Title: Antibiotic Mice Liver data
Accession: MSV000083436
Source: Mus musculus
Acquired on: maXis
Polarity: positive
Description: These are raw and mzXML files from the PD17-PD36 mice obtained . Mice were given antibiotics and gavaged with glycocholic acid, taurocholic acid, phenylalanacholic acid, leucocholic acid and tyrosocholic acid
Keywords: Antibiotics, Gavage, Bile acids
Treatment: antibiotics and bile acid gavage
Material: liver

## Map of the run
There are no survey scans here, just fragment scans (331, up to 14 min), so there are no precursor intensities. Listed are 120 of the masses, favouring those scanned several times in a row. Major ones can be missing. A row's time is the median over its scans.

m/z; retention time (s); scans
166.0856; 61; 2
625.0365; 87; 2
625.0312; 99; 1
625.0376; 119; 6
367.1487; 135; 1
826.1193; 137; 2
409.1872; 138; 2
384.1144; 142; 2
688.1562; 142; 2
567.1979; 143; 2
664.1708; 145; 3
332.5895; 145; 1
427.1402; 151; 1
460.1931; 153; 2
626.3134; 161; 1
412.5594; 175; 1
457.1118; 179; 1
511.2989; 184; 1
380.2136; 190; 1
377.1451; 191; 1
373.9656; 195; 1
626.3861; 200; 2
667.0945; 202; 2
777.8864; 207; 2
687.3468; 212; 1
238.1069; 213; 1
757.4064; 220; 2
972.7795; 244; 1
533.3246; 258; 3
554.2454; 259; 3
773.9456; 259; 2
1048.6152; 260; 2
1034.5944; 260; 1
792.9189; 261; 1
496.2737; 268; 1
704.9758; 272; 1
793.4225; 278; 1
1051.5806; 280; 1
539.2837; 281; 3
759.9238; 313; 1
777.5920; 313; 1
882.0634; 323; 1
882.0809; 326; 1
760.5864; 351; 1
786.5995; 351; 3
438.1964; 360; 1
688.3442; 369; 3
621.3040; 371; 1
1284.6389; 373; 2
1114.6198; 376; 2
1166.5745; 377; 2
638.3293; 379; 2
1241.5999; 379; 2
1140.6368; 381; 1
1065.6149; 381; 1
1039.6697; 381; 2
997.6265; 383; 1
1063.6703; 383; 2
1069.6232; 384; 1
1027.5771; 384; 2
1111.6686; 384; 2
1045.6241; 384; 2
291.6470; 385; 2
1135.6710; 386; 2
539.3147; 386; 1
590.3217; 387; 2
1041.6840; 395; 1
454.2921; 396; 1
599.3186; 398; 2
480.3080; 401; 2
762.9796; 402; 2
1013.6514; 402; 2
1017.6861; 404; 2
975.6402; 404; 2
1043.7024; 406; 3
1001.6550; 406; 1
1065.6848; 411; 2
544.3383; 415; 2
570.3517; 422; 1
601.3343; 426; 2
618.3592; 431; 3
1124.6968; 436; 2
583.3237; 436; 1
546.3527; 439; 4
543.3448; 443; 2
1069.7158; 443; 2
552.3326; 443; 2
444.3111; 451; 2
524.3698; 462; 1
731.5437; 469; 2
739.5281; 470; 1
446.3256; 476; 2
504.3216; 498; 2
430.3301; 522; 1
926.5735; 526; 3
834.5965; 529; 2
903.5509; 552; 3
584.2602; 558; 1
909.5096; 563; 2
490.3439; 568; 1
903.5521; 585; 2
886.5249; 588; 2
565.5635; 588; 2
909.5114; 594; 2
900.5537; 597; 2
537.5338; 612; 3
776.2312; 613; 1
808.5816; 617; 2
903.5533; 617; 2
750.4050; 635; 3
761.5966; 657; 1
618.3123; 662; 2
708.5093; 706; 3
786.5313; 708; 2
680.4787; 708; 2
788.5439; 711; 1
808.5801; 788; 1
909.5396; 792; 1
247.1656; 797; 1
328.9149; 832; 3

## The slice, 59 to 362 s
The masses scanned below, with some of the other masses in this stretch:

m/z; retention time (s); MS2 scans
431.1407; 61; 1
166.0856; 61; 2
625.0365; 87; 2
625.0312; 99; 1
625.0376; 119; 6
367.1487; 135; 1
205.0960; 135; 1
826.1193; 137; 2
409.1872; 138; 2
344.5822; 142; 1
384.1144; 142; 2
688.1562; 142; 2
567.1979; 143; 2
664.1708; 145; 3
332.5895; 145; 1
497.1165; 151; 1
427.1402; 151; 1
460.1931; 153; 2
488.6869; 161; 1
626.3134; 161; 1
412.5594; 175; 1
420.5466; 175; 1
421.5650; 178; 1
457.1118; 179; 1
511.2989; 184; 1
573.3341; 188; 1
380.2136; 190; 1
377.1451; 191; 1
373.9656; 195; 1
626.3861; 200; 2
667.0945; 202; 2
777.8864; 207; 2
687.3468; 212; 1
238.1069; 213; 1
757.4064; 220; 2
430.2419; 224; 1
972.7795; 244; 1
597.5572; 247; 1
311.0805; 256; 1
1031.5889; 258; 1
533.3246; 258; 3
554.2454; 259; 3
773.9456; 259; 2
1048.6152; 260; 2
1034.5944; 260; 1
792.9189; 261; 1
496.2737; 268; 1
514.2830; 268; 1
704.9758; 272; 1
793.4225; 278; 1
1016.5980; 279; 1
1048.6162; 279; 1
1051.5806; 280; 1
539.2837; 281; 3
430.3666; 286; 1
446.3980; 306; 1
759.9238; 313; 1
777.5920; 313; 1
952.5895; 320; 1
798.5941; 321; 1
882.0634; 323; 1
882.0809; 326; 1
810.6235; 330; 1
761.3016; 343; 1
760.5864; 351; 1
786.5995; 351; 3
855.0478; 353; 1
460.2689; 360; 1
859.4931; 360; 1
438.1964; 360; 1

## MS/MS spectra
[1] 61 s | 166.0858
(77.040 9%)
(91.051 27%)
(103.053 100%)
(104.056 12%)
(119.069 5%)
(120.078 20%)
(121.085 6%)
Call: Ion formula probably C9H12NO2+. This spectrum alone may not be enough to confirm it.
Peak assignments: 103.053 C8H7+ (loss of CH5NO2)

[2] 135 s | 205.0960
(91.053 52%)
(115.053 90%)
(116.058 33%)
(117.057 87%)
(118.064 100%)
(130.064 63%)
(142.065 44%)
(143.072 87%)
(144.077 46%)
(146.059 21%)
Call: Level 2: Tryptophan | C11H12N2O2 | [M+H]+ | NC(Cc1c[nH]c2ccccc12)C(=O)O.
Peak assignments: 146.059 C9H8NO+ (loss of C2H5NO); 143.072 C10H9N+•; 142.065 C10H8N+ (loss of CH5NO2); 130.064 C9H8N+ indolylmethyl (quinolinium); 118.064 C8H8N+ (piece *c1c[nH]c2ccccc12); 117.057 C8H7N+•; 115.053 C9H7+ (loss of C2H6N2O2); 91.053 C7H7+

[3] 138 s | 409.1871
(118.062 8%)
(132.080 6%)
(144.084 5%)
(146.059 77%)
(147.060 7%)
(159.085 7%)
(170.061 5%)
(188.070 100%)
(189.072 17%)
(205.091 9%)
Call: Ion formula C22H25N4O4+; adduct and structure open. Class: Indoles and derivatives.
Peak assignments: 188.070 C11H10NO2+; 146.059 C9H8NO+; 132.080 C9H10N+

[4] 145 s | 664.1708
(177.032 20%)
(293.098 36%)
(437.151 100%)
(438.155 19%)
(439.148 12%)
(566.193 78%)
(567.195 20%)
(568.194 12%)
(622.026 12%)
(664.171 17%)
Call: Mass differences fit H3PO4 to 566.193. No confident formula. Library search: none.

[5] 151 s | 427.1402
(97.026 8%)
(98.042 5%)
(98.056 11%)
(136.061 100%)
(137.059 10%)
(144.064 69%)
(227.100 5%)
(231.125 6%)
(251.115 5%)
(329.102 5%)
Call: Likely formula C16H22N6O6S ([M+H]+, ion C16H23N6O6S+).
Chance of each structure for C16H22N6O6S [M+H]+: CC(=O)NC(CCSCC1OC(n2cnc3c(N)ncnc32)C(O)C1O)C(=O)O (in silico) 0.21; none of these 0.79
Peak assignments: 329.102 C11H17N6O4S+ (loss of C5H6O2); 144.064 C6H10NO3+; 136.061 C5H6N5+

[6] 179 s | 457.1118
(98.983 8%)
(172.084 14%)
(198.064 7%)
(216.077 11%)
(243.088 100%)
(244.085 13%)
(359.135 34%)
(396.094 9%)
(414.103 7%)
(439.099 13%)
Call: Tentative: flavin mononucleotide (C17H21N4O9P, [M+H]+), Cc1cc2nc3c(O)nc(=O)nc-3n(CC(O)C(O)C(O)COP(=O)(O)O)c2cc1C, or a close isomer.
Peak assignments: 439.099 C17H20N4O8P+ (loss of H2O); 396.094 C16H19N3O7P+ (loss of CH3NO2); 359.135 C17H19N4O5+ (loss of H3PO4); 216.077 C9H15NO3P+; 172.084 C3H15N3O3P+

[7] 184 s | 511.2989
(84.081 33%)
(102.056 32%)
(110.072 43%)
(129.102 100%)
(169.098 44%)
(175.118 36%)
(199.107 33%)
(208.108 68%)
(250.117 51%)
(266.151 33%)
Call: By mass alone: 129.102 C6H13N2O+, 84.081 C5H10N+. Often a marker: 84.081 (lysine or pipecolate immonium); isomers are possible. No confident formula. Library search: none.

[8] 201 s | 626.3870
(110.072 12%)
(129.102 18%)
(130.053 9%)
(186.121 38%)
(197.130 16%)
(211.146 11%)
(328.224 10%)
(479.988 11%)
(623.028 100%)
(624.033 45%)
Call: Ion formula probably C29H52N7O8+. This scan alone may not settle the call. Much of the strong signal is not assigned to this ion.

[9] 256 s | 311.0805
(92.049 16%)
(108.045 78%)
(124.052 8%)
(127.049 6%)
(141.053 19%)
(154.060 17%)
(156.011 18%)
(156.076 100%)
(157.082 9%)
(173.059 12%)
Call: Level 3: C12H14N4O4S | [M+H]+ | Sulfadimethoxine or isomer | COc1cc(NS(=O)(=O)c2ccc(N)cc2)nc(OC)n1 Ambiguous: Sulfadoxine (COc1ncnc(NS(=O)(=O)c2ccc(N)cc2)c1OC) fits too.
Peak assignments: 156.076 C6H10N3O2+; 156.011 C6H6NO2S+; 154.060 C6H8N3O2+; 141.053 C5H7N3O2+•; 127.049 C5H7N2O2+; 108.045 C6H6NO+; 92.049 C6H6N+

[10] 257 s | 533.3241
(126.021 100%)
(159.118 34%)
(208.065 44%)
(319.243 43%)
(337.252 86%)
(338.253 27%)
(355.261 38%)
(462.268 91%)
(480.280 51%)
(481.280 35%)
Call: [M+NH4]+ of C26H45NO7S; best candidate, uncertain: taurohyocholic acid, CC(CCC(=O)NCCS(=O)(=O)O)C1CCC2C3C(O)C(O)C4CC(O)CCC4(C)C3CCC12C.
Chance of each structure for C26H45NO7S [M+NH4]+: taurohyocholic acid, CC(CCC(=O)NCCS(=O)(=O)O)C1CCC2C3C(O)C(O)C4CC(O)CCC4(C)C3CCC12C 0.66; CC(CCC(=O)NCCS(=O)(=O)O)C1CCC2C3(O)CCC4CC(O)CCC4(C)C3CC(O)C12C 0.05; none of these 0.29
Peak assignments: 355.261 C24H35O2+; 319.243 C21H35S+

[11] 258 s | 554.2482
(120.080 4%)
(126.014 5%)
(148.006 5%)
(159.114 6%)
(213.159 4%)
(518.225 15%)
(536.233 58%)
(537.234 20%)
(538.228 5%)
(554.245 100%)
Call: Mass differences fit 2 H2O to 518.225. By mass alone: 120.080 C8H10N+. No confident formula. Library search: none.

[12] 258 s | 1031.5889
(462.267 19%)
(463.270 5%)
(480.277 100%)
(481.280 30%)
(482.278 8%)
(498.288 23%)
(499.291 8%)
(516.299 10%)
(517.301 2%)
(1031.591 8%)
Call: Ion formula C52H91N2O14S2+; adduct and structure open.
Peak assignments: 1031.591 C52H91N2O14S2+ (precursor); 482.278 C22H44NO8S+

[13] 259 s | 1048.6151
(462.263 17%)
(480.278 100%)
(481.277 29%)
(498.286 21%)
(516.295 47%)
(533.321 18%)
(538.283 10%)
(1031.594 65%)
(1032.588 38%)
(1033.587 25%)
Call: [2M+NH4]+ of C26H45NO7S; a weak lead is Taurocholic acid, CC(CCC(=O)NCCS(=O)(=O)O)C1CCC2C3C(O)CC4CC(O)CCC4(C)C3CC(O)C12C or something close to it. Class: Steroids and steroid derivatives. Another ion of the same compound would help confirm this.
Peak assignments: 1033.587 C51H91N3O14S2+•

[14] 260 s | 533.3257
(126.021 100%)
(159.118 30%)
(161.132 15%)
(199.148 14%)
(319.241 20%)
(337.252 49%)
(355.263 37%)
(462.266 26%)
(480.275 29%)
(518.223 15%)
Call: Ion formula C26H49N2O7S+; adduct and structure open. This scan alone may not settle the call.
Peak assignments: 480.275 C26H42NO5S+ (loss of 2 H2O + NH3); 462.266 C26H40NO4S+; 355.263 C24H35O2+; 199.148 C15H19+; 161.132 C12H17+; 126.021 C2H8NO3S+

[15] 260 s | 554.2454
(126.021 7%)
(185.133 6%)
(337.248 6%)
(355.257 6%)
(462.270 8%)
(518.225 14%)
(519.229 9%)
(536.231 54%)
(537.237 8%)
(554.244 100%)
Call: Mass differences fit 2 H2O to 518.225. No confident formula. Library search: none.

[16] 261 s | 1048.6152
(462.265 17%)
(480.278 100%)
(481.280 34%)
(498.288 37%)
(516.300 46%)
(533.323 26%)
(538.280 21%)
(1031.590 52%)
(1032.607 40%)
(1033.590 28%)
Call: [2M+NH4]+ of C26H45NO7S; a weak lead is Taurocholic acid, CC(CCC(=O)NCCS(=O)(=O)O)C1CCC2C3C(O)CC4CC(O)CCC4(C)C3CC(O)C12C or something close to it. Class: Steroids and steroid derivatives. Another ion of the same compound would help confirm this.
Peak assignments: 1033.590 C51H91N3O14S2+•; 1031.590 C52H91N2O14S2+ (loss of NH3)

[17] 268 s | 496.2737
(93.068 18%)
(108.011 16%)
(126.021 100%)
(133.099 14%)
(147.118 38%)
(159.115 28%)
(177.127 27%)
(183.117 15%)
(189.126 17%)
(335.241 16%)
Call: Ion formula C26H42NO6S+; adduct and structure open.
Peak assignments: 189.126 C13H17O+; 183.117 C14H15+; 177.127 C12H17O+; 126.021 C2H8NO3S+; 108.011 C2H6NO2S+

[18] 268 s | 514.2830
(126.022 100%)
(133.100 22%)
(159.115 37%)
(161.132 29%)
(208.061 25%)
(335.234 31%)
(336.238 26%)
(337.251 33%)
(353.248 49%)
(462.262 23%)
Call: Likely formula C26H43NO7S ([M+H]+, ion C26H44NO7S+). Class: Steroids and steroid derivatives.
Chance of each structure for C26H43NO7S [M+H]+: CC(CCC(=O)NCCS(=O)(=O)O)C1CCC2C3C(=O)C(O)C4CC(O)CCC4(C)C3CCC12C (in silico) 0.12; 7-oxo-taurodeoxycholate, CC(CCC(=O)NCCS(=O)(=O)O)C1CCC2C3C(=O)CC4CC(O)CCC4(C)C3CC(O)C12C 0.05; none of these 0.83
Peak assignments: 353.248 C24H33O2+; 337.251 C24H33O+; 336.238 C16H34NO6+; 161.132 C12H17+; 133.100 C10H13+; 126.022 C2H8NO3S+

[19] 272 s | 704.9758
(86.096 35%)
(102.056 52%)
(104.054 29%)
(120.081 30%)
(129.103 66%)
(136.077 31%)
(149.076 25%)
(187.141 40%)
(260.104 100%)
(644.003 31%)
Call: By mass alone: 86.096 C5H12N+. Often a marker: 86.096 (leucine or isoleucine immonium); isomers are possible. No confident formula. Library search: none.

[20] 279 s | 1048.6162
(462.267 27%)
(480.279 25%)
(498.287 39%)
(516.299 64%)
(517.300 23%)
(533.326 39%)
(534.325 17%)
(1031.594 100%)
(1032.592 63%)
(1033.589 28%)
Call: Ion formula probably C52H94N3O14S2+. Another ion of the same compound would help confirm this.
Peak assignments: 1033.589 C51H91N3O14S2+•; 1032.592 C52H92N2O14S2+•

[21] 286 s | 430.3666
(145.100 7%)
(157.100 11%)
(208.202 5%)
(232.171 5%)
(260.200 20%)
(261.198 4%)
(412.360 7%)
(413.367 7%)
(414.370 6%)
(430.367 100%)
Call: Ion formula probably C28H48NO2+.

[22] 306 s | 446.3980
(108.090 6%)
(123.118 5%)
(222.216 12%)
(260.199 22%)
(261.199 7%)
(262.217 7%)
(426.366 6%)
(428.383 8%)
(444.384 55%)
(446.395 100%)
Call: Candidate ion formulas, none certain: C29H52NO2+ 0.17. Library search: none.

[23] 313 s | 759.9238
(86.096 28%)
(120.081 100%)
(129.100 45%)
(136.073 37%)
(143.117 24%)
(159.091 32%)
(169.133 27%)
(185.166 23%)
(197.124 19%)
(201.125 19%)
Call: By mass alone: 169.133 C9H17N2O+, 159.091 C10H11N2+, 143.117 C7H15N2O+, 120.081 C8H10N+, 86.096 C5H12N+. Often a marker: 159.091 (tryptophan immonium), 120.081 (phenylalanine immonium), 86.096 (leucine or isoleucine immonium); isomers are possible. No confident formula. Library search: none.

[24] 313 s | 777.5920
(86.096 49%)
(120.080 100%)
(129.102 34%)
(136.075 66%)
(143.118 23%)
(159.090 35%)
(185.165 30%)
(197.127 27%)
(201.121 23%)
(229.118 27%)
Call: By mass alone: 143.118 C7H15N2O+, 129.102 C6H13N2O+, 120.080 C8H10N+, 86.096 C5H12N+. Often a marker: 120.080 (phenylalanine immonium), 86.096 (leucine or isoleucine immonium); isomers are possible. No confident formula. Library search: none.

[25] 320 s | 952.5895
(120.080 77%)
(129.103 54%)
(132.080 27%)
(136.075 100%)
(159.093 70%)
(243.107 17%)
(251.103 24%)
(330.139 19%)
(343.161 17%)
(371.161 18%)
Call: By mass alone: 132.080 C9H10N+, 120.080 C8H10N+. Often a marker: 120.080 (phenylalanine immonium); isomers are possible. No confident formula. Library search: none.

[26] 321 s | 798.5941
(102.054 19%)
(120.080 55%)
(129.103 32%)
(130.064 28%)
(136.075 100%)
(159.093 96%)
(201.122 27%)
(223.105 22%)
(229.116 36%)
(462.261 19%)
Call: By mass alone: 136.075 C8H10NO+, 120.080 C8H10N+, 102.054 C4H8NO2+. Often a marker: 136.075 (tyrosine immonium), 120.080 (phenylalanine immonium); isomers are possible. No confident formula. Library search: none.

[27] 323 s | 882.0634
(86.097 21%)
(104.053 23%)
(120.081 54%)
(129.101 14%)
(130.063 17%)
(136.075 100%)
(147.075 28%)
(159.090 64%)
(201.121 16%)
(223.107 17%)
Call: By mass alone: 120.081 C8H10N+, 86.097 C5H12N+. Often a marker: 120.081 (phenylalanine immonium), 86.097 (leucine or isoleucine immonium); isomers are possible. No confident formula. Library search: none.

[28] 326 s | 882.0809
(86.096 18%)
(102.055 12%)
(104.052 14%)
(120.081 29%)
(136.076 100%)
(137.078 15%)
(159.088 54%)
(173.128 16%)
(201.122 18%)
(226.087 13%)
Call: By mass alone: 173.128 C8H17N2O2+, 136.076 C8H10NO+, 120.081 C8H10N+, 102.055 C4H8NO2+, 86.096 C5H12N+. Often a marker: 136.076 (tyrosine immonium), 120.081 (phenylalanine immonium), 86.096 (leucine or isoleucine immonium); isomers are possible. No confident formula. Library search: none.

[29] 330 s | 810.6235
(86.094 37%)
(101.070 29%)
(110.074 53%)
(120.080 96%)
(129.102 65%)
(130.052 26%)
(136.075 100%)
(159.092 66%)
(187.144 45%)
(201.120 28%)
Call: By mass alone: 120.080 C8H10N+. Often a marker: 120.080 (phenylalanine immonium); isomers are possible. No confident formula. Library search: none.

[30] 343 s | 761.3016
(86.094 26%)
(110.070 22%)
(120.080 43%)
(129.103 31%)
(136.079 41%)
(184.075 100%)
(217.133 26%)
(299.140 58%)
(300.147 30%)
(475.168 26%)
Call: By mass alone: 120.080 C8H10N+. Often a marker: 120.080 (phenylalanine immonium); isomers are possible. No confident formula. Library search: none.

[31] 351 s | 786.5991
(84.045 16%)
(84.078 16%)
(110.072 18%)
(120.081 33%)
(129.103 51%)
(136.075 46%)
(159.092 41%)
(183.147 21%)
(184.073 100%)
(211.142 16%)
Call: phosphatidylcholine; PC 36:2; C44H84NO8P; [M+H]+.
Peak assignments: 184.073 C5H15NO4P+; 136.075 C8H10NO+; 120.081 C8H10N+; 84.045 C4H6NO+

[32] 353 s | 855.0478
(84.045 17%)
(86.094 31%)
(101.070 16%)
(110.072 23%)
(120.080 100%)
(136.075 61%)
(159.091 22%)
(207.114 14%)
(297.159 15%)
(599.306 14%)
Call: By mass alone: 159.091 C10H11N2+, 120.080 C8H10N+, 101.070 C4H9N2O+. Often a marker: 159.091 (tryptophan immonium), 120.080 (phenylalanine immonium); isomers are possible. No confident formula. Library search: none.

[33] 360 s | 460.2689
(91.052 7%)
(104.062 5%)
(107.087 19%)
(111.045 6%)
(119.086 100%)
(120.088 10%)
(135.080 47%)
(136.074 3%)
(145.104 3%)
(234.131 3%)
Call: By mass alone: 135.080 C9H11O+, 119.086 C9H11+. No confident formula. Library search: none.

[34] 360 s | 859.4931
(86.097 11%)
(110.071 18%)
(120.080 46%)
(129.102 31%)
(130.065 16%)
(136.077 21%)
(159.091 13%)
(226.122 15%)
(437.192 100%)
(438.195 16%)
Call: By mass alone: 159.091 C10H11N2+, 130.065 C9H8N+, 129.102 C6H13N2O+, 120.080 C8H10N+, 86.097 C5H12N+. Often a marker: 130.065 (indole methylene), 120.080 (phenylalanine immonium); isomers are possible. No confident formula. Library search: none.

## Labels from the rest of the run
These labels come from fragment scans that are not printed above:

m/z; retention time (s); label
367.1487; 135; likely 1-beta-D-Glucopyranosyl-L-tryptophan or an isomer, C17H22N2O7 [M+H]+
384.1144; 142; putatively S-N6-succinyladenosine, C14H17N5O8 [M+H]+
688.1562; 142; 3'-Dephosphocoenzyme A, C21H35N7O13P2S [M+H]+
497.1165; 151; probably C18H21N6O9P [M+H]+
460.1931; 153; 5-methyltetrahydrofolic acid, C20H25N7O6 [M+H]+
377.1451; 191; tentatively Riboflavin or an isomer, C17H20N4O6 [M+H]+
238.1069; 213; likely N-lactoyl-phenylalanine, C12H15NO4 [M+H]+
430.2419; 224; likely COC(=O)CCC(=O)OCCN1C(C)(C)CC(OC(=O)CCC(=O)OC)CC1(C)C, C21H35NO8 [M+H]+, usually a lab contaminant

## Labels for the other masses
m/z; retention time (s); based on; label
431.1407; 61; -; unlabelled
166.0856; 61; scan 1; tentatively C9H12NO2+
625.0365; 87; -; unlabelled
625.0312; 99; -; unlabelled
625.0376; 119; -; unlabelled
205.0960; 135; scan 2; putatively Tryptophan, C11H12N2O2 [M+H]+
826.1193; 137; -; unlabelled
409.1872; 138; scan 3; C22H25N4O4+
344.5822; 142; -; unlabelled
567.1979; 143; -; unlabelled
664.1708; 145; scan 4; unlabelled
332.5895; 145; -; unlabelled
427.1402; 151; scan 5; probably C16H22N6O6S [M+H]+
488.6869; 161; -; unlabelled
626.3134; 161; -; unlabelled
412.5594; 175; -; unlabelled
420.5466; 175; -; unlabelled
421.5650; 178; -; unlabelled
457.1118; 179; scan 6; tentatively flavin mononucleotide or an isomer, C17H21N4O9P [M+H]+
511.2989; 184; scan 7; unlabelled
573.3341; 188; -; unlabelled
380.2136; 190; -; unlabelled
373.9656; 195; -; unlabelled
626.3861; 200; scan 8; tentatively C29H52N7O8+ (the spectrum may be mixed)
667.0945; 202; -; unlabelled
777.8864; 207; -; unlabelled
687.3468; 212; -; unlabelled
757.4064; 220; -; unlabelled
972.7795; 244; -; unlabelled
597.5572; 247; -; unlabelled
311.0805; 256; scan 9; tentatively Sulfadimethoxine or an isomer, C12H14N4O4S [M+H]+, often an added standard
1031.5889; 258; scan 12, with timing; probably [2M+H]+ of the molecule that gives 1048.6152 (tentatively Taurocholic acid or an isomer)
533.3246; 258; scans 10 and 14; tentatively taurohyocholic acid, C26H45NO7S [M+NH4]+
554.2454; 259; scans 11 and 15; unlabelled
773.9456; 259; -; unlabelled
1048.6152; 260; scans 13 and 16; tentatively Taurocholic acid or an isomer, C26H45NO7S [2M+NH4]+
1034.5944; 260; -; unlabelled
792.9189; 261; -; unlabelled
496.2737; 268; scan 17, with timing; probably [M+H-H2O]+ of the molecule that gives 514.2830 (C26H43NO7S)
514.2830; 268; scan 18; probably C26H43NO7S [M+H]+
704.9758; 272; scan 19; unlabelled
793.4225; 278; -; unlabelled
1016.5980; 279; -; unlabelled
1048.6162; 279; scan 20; tentatively C52H94N3O14S2+
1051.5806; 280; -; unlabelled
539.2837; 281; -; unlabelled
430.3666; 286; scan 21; tentatively C28H48NO2+
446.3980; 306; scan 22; unlabelled
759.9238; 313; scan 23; unlabelled
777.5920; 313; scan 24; unlabelled
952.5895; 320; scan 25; unlabelled
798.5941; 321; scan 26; unlabelled
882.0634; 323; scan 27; unlabelled
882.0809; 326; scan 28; unlabelled
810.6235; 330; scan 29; unlabelled
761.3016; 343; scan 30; unlabelled
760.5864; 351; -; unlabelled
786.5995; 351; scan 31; PC 36:2, C44H84NO8P [M+H]+
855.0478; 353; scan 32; unlabelled
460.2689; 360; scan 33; unlabelled
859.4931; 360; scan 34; unlabelled
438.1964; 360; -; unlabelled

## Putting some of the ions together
- At 260 s, 2 masses probably come from one molecule, tentatively Taurocholic acid or an isomer (C26H45NO7S): 1048.6152 [2M+NH4]+ and 1031.5889 [2M+H]+.
- At 268 s, 2 masses probably come from one molecule, C26H43NO7S: 514.2830 [M+H]+ and 496.2737 [M+H-H2O]+.